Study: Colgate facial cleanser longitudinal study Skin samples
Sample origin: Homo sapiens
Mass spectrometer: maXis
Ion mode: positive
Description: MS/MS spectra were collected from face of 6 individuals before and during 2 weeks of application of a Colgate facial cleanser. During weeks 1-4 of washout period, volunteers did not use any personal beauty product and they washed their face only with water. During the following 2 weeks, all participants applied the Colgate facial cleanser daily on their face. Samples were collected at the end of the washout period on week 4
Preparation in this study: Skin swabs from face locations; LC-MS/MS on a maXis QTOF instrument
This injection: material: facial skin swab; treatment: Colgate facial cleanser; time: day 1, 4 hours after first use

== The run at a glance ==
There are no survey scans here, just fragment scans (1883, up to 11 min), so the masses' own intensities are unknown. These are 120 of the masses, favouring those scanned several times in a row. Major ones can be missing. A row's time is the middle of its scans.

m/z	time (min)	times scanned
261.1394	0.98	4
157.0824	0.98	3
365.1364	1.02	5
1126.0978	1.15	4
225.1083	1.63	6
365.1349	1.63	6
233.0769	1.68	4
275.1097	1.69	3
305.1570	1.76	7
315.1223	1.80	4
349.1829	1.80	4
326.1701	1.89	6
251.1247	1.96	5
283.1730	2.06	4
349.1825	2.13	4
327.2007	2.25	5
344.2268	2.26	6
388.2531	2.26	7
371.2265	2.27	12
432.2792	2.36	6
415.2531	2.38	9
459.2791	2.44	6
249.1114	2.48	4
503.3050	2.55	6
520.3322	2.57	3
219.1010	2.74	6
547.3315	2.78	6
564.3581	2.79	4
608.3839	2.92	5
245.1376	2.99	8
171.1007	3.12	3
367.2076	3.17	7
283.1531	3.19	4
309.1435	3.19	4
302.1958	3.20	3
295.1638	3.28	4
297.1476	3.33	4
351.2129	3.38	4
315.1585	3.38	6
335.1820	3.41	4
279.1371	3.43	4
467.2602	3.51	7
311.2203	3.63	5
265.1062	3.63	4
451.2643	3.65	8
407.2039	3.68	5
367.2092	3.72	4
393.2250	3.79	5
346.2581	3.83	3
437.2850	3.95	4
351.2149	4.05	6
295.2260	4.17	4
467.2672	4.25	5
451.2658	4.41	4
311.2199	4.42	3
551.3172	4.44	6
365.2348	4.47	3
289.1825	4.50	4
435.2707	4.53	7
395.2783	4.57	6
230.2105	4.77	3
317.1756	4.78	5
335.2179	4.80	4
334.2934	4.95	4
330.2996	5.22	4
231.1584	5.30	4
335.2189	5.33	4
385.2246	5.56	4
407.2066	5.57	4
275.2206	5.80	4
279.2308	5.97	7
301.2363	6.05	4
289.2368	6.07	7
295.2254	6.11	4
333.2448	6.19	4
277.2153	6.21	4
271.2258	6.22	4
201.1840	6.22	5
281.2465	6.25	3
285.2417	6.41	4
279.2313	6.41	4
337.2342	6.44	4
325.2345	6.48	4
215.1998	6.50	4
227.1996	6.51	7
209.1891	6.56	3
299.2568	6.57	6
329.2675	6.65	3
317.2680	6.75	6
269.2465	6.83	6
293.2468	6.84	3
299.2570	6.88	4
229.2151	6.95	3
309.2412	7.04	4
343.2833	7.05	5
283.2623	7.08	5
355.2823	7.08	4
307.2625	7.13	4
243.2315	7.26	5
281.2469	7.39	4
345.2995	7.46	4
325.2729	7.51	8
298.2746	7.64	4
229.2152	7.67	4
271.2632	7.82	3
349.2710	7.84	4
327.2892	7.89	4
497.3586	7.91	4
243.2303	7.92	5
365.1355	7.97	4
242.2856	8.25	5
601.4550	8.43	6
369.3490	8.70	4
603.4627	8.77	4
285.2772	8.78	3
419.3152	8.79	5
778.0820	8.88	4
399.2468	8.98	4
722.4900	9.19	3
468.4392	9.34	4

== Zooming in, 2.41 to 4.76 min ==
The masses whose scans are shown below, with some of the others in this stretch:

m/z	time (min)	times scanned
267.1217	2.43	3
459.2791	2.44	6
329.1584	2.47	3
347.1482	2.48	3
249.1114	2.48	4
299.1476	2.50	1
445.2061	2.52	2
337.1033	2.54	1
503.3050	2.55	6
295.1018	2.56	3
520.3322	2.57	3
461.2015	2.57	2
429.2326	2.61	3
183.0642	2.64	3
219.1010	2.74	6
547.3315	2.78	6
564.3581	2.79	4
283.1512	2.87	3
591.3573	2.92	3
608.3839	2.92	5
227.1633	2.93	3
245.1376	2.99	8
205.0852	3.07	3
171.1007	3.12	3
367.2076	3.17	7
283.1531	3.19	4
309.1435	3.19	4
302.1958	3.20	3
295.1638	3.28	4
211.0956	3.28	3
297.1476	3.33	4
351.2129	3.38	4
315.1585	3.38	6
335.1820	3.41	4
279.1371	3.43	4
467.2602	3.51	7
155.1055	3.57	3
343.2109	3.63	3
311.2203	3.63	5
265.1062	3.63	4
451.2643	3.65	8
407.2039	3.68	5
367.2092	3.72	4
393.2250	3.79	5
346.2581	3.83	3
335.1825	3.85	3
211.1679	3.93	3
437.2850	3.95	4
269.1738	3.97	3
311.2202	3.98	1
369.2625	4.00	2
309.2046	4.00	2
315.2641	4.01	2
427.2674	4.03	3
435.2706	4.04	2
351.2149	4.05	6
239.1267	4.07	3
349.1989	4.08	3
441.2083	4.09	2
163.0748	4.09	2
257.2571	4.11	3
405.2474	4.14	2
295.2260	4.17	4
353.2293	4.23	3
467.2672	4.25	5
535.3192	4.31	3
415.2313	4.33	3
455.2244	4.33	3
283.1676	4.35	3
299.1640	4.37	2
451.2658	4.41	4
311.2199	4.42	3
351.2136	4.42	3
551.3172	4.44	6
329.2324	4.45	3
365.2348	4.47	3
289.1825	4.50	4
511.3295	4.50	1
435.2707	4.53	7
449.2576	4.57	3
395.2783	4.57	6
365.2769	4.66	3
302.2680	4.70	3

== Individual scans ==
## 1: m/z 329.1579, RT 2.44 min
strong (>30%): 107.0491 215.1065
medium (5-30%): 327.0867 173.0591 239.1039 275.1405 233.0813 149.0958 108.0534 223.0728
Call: The ion is C16H25O7+. This scan alone may not settle the call. Some main peaks are unassigned, so the spectrum may be mixed.

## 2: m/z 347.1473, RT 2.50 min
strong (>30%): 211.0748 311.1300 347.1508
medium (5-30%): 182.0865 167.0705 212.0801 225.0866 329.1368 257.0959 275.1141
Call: C19H23O6+; most likely C19H22O6 as [M+H]+. No structure assigned.

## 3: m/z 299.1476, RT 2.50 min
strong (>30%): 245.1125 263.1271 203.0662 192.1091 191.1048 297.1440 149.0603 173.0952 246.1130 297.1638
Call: Ion formula probably C15H23O6+. This scan alone may not settle the call. Some main peaks are unassigned, so the spectrum may be mixed.

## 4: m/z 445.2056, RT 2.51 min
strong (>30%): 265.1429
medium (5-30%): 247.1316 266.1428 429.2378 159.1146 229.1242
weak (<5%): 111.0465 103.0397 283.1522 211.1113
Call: C21H32O10, [M+H]+: CC(C=CC1(O)C2(C)COC1(C)CC(OC1OC(CO)C(O)C(O)C1O)C2)=CC(=O)O or an isomer (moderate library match).
Peak formulas, by exact mass: 211.1113: C15H15O+; 247.1316: C15H19O3+; 265.1429: C15H21O4+

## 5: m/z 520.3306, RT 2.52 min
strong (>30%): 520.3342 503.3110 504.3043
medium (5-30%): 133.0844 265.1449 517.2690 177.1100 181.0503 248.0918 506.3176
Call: Ion formula probably C22H50NO12+. This scan alone may not settle the call.

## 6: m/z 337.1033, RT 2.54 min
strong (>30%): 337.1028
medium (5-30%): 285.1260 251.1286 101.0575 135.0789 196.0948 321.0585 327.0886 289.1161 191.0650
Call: The ion is C18H18NaO5+. Another ion of the same compound would help confirm this.

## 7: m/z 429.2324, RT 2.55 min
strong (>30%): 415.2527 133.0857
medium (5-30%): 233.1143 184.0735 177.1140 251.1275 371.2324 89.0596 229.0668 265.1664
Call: The ion is C18H37O11+. This scan alone may not settle the call. Some main peaks are unassigned, so the spectrum may be mixed.

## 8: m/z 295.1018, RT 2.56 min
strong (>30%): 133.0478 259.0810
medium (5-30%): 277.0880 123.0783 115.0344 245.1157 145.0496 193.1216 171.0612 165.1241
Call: C11H19O9+; most likely C11H18O9 as [M+H]+. No structure assigned. Some main peaks are unassigned, so the spectrum may be mixed.

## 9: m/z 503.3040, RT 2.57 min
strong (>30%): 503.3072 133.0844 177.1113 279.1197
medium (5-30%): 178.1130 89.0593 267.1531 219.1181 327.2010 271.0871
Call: The ion is C22H47O12+. Some main peaks are unassigned, so the spectrum may be mixed.

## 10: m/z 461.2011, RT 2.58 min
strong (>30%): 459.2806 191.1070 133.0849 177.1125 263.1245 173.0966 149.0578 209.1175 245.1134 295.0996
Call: The ion is C21H33O11+. This scan alone may not settle the call.
Peak formulas, by exact mass: 133.0849: C6H13O3+; 173.0966: C12H13O+; 177.1125: C8H17O4+; 191.1070: C12H15O2+; 209.1175: C12H17O3+; 295.0996: C11H19O9+

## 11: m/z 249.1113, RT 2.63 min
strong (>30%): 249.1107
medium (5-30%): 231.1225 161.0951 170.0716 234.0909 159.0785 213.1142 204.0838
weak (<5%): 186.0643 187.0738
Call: Ion formula probably C14H17O4+.

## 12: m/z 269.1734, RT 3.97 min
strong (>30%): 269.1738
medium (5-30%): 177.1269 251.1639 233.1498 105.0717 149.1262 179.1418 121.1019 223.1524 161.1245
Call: Ion formula probably C15H25O4+.

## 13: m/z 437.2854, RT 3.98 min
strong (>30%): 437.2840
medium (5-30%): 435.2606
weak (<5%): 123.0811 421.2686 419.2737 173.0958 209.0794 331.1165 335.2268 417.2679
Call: Mass differences fit H2O to 419.2737. By mass alone: 123.0811 C8H11O+. No formula scored well. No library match.

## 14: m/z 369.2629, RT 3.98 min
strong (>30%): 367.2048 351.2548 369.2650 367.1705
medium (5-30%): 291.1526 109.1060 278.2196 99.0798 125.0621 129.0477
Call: Ion formula probably C21H37O5+. Some main peaks are unassigned, so the spectrum may be mixed.

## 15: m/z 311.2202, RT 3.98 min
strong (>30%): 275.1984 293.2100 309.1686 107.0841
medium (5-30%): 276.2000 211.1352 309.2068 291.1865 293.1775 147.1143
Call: C18H31O4+; most likely C18H30O4 as [M+H]+. No structure assigned.

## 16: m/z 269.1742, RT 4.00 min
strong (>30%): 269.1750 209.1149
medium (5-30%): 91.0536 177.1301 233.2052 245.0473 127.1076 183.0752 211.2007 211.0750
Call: Ion formula probably C15H25O4+.

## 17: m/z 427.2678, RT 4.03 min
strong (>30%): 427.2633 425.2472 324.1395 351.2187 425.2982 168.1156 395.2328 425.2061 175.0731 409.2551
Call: Mass differences fit H2O to 409.2551. No formula scored well. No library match.

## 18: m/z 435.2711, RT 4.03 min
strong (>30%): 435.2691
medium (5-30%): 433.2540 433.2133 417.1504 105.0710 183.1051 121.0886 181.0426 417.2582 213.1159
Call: Mass differences fit H2O to 417.2582. By mass alone: 105.0710 C8H9+. No formula scored well. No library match.

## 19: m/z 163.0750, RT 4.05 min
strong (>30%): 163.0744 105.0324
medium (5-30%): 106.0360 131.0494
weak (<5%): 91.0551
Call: Ion formula probably C10H11O2+. Possibly formed in the source.
Peak formulas, by exact mass: 91.0551: C7H7+ (C3H4O2 lost); 105.0324: C7H5O+ (C3H6O lost); 131.0494: C9H7O+ (CH4O lost); 163.0744: C10H11O2+ (precursor)

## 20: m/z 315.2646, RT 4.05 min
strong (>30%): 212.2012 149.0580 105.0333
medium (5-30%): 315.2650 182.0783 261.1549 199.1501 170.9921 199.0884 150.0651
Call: The ion is C17H35N2O3+. This scan alone may not settle the call. Some main peaks are unassigned, so the spectrum may be mixed.

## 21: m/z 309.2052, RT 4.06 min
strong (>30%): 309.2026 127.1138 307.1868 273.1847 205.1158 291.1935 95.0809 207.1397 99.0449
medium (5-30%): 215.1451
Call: Mass differences fit H2O to 291.1935, 2 H2O to 273.1847. By mass alone: 99.0449 C5H7O2+. No formula scored well. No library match.

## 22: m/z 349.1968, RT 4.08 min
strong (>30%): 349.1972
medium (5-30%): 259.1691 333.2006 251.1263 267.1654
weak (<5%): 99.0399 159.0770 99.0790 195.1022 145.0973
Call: Ion formula probably C18H30NaO5+. This scan alone may not settle the call.

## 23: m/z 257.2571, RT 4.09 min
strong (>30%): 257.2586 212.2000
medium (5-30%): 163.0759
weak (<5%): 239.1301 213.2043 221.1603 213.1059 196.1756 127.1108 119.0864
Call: C15H33N2O+; most likely C15H32N2O as [M+H]+. No structure assigned. This scan alone may not settle the call.
Ranked candidates for C15H32N2O [M+H]+: 0.23 N-[3-(dimethylamino)propyl]decanamide, CCCCCCCCCC(=O)NCCCN(C)C; 0.06 N-[2-(dimethylamino)ethyl]undecanamide, CCCCCCCCCCC(=O)NCCN(C)C; 0.71 none of these
Peak formulas, by exact mass: 212.2000: C13H26NO+ (C2H7N lost); 257.2586: C15H33N2O+ (precursor)

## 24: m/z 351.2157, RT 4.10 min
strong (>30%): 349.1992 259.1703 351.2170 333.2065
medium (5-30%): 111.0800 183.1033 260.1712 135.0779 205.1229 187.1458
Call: C20H31O5+; most likely C20H30O5 as [M+H]+. No structure assigned.
Peak formulas, by exact mass: 111.0800: C7H11O+; 205.1229: C13H17O2+; 259.1703: C17H23O2+ (C3H8O3 lost); 333.2065: C20H29O4+ (H2O lost); 351.2170: C20H31O5+ (precursor)

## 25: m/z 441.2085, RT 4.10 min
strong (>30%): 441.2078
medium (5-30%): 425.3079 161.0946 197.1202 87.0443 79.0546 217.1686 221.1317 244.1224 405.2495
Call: Ion formula probably C20H34NaO9+. Another ion of the same compound would help confirm this.

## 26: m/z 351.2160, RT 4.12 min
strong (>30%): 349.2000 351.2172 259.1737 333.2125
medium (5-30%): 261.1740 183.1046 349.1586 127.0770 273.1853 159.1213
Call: C20H31O5+; most likely C20H30O5 as [M+H]+. No structure assigned. Some main peaks are unassigned, so the spectrum may be mixed.

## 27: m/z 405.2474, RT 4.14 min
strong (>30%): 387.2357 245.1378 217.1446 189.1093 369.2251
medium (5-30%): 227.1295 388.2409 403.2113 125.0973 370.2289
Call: Ion formula probably C20H37O8+.
Peak formulas, by exact mass: 217.1446: C11H21O4+; 245.1378: C12H21O5+; 369.2251: C20H33O6+ (2 H2O lost); 387.2357: C20H35O7+ (H2O lost)

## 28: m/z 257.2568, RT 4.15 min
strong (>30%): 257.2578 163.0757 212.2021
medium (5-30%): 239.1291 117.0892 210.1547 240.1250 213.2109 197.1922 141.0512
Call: The ion is C15H33N2O+. This scan alone may not settle the call.

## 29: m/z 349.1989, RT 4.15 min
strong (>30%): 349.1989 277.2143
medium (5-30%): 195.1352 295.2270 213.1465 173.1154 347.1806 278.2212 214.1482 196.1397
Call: Ion formula probably C20H29O5+. This scan alone may not settle the call.

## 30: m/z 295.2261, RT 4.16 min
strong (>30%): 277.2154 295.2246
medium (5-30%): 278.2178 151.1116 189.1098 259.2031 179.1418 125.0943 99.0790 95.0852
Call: C18H31O3+; most likely C18H30O3 as [M+H]+. No structure assigned.
Peak formulas, by exact mass: 95.0852: C7H11+; 99.0790: C6H11O+; 151.1116: C10H15O+; 179.1418: C12H19O+; 259.2031: C18H27O+ (2 H2O lost); 277.2154: C18H29O2+ (H2O lost); 295.2246: C18H31O3+ (precursor)

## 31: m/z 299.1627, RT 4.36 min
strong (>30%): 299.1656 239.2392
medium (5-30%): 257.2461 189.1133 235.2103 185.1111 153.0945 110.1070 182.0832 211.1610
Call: Ion formula probably C19H23O3+. This scan alone may not settle the call. Some main peaks are unassigned, so the spectrum may be mixed.

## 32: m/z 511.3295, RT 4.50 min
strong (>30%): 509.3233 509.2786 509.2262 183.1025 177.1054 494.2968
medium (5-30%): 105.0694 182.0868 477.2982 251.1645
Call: By mass alone: 105.0694 C8H9+. No formula scored well. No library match.

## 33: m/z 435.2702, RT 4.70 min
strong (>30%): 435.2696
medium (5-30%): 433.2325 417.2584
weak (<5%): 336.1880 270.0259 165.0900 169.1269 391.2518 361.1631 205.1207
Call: Mass differences fit H2O to 417.2584. No formula scored well. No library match.

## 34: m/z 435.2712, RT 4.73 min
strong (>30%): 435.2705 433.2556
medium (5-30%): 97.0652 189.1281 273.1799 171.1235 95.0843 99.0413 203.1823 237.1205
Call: No formula scored well. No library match.

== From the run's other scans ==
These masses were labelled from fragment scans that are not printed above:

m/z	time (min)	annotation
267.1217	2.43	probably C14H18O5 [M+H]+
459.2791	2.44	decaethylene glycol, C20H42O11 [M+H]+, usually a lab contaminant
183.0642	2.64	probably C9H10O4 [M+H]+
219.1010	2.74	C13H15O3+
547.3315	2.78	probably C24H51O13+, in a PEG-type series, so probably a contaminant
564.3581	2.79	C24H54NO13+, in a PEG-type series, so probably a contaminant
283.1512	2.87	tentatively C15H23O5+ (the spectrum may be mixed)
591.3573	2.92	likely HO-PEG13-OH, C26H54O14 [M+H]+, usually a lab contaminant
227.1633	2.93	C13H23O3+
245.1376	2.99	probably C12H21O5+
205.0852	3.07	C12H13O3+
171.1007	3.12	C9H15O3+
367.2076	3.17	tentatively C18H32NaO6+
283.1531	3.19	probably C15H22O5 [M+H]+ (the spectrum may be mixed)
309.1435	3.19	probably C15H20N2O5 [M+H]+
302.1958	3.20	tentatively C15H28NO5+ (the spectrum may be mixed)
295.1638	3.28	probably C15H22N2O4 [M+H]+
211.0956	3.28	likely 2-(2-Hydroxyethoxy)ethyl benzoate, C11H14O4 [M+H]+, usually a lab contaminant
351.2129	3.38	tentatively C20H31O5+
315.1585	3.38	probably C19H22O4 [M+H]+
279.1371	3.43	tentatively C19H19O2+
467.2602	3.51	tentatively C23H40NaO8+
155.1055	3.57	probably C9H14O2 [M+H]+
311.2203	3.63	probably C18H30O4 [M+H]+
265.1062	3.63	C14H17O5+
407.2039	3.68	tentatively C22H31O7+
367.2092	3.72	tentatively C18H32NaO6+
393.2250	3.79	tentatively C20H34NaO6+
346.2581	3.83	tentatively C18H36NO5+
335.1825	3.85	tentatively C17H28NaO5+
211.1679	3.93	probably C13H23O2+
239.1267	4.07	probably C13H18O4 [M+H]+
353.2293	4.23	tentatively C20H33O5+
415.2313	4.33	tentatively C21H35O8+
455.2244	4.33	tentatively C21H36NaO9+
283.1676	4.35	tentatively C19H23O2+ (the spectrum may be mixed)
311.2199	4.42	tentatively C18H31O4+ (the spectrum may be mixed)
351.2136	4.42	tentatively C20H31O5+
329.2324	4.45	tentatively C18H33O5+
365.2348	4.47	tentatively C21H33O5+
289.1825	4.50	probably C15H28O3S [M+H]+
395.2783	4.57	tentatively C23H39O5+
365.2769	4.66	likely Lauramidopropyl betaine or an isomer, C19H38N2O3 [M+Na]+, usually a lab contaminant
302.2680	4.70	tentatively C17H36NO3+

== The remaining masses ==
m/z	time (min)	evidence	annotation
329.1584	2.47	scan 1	probably C16H25O7+ (the spectrum may be mixed)
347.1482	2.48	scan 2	probably C19H22O6 [M+H]+
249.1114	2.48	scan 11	tentatively C14H17O4+
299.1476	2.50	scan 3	tentatively C15H23O6+ (the spectrum may be mixed)
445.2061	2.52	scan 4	tentatively CC(C=CC1(O)C2(C)COC1(C)CC(OC1OC(CO)C(O)C(O)C1O)C2)=CC(=O)O or an isomer, C21H32O10 [M+H]+
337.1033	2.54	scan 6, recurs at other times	probably C18H18NaO5+ (perhaps background, or a peak's tail)
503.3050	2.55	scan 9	probably C22H47O12+ (the spectrum may be mixed), in a PEG-type series, so probably a contaminant
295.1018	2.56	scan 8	probably C11H18O9 [M+H]+ (the spectrum may be mixed)
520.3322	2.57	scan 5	tentatively C22H50NO12+, in a PEG-type series, so probably a contaminant
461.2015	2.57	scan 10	probably C21H33O11+
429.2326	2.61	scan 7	probably C18H37O11+ (the spectrum may be mixed)
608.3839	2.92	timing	probably [M+NH4]+ of the molecule that gives 591.3573 (likely HO-PEG13-OH), usually a lab contaminant
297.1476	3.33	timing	probably [M+H-H2O]+ of the molecule that gives 315.1585 (C19H22O4)
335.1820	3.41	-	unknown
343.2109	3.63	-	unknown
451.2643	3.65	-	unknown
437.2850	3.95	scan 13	unknown
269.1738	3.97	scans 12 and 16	tentatively C15H25O4+
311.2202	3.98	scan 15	probably C18H30O4 [M+H]+
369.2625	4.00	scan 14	tentatively C21H37O5+ (the spectrum may be mixed)
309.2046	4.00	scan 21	unknown
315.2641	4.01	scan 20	probably C17H35N2O3+ (the spectrum may be mixed)
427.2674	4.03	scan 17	unknown
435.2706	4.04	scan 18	unknown
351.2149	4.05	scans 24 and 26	probably C20H30O5 [M+H]+
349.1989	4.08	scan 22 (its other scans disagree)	tentatively C18H30NaO5+
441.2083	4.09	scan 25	tentatively C20H34NaO9+
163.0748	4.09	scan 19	tentatively C10H11O2+
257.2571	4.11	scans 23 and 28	probably C15H32N2O [M+H]+
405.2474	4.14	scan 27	tentatively C20H37O8+
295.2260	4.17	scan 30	probably C18H30O3 [M+H]+
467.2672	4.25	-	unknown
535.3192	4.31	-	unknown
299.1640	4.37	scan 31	tentatively C19H23O3+ (the spectrum may be mixed)
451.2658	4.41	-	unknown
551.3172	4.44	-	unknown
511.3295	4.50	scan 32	unknown
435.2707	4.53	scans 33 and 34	unknown
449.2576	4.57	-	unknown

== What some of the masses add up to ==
- At 2.92 min, 2 masses probably come from one molecule, likely HO-PEG13-OH (C26H54O14), usually a lab contaminant: 591.3573 [M+H]+ and 608.3839 [M+NH4]+.
- At 3.38 min, 2 masses probably come from one molecule, C19H22O4: 315.1585 [M+H]+ and 297.1476 [M+H-H2O]+.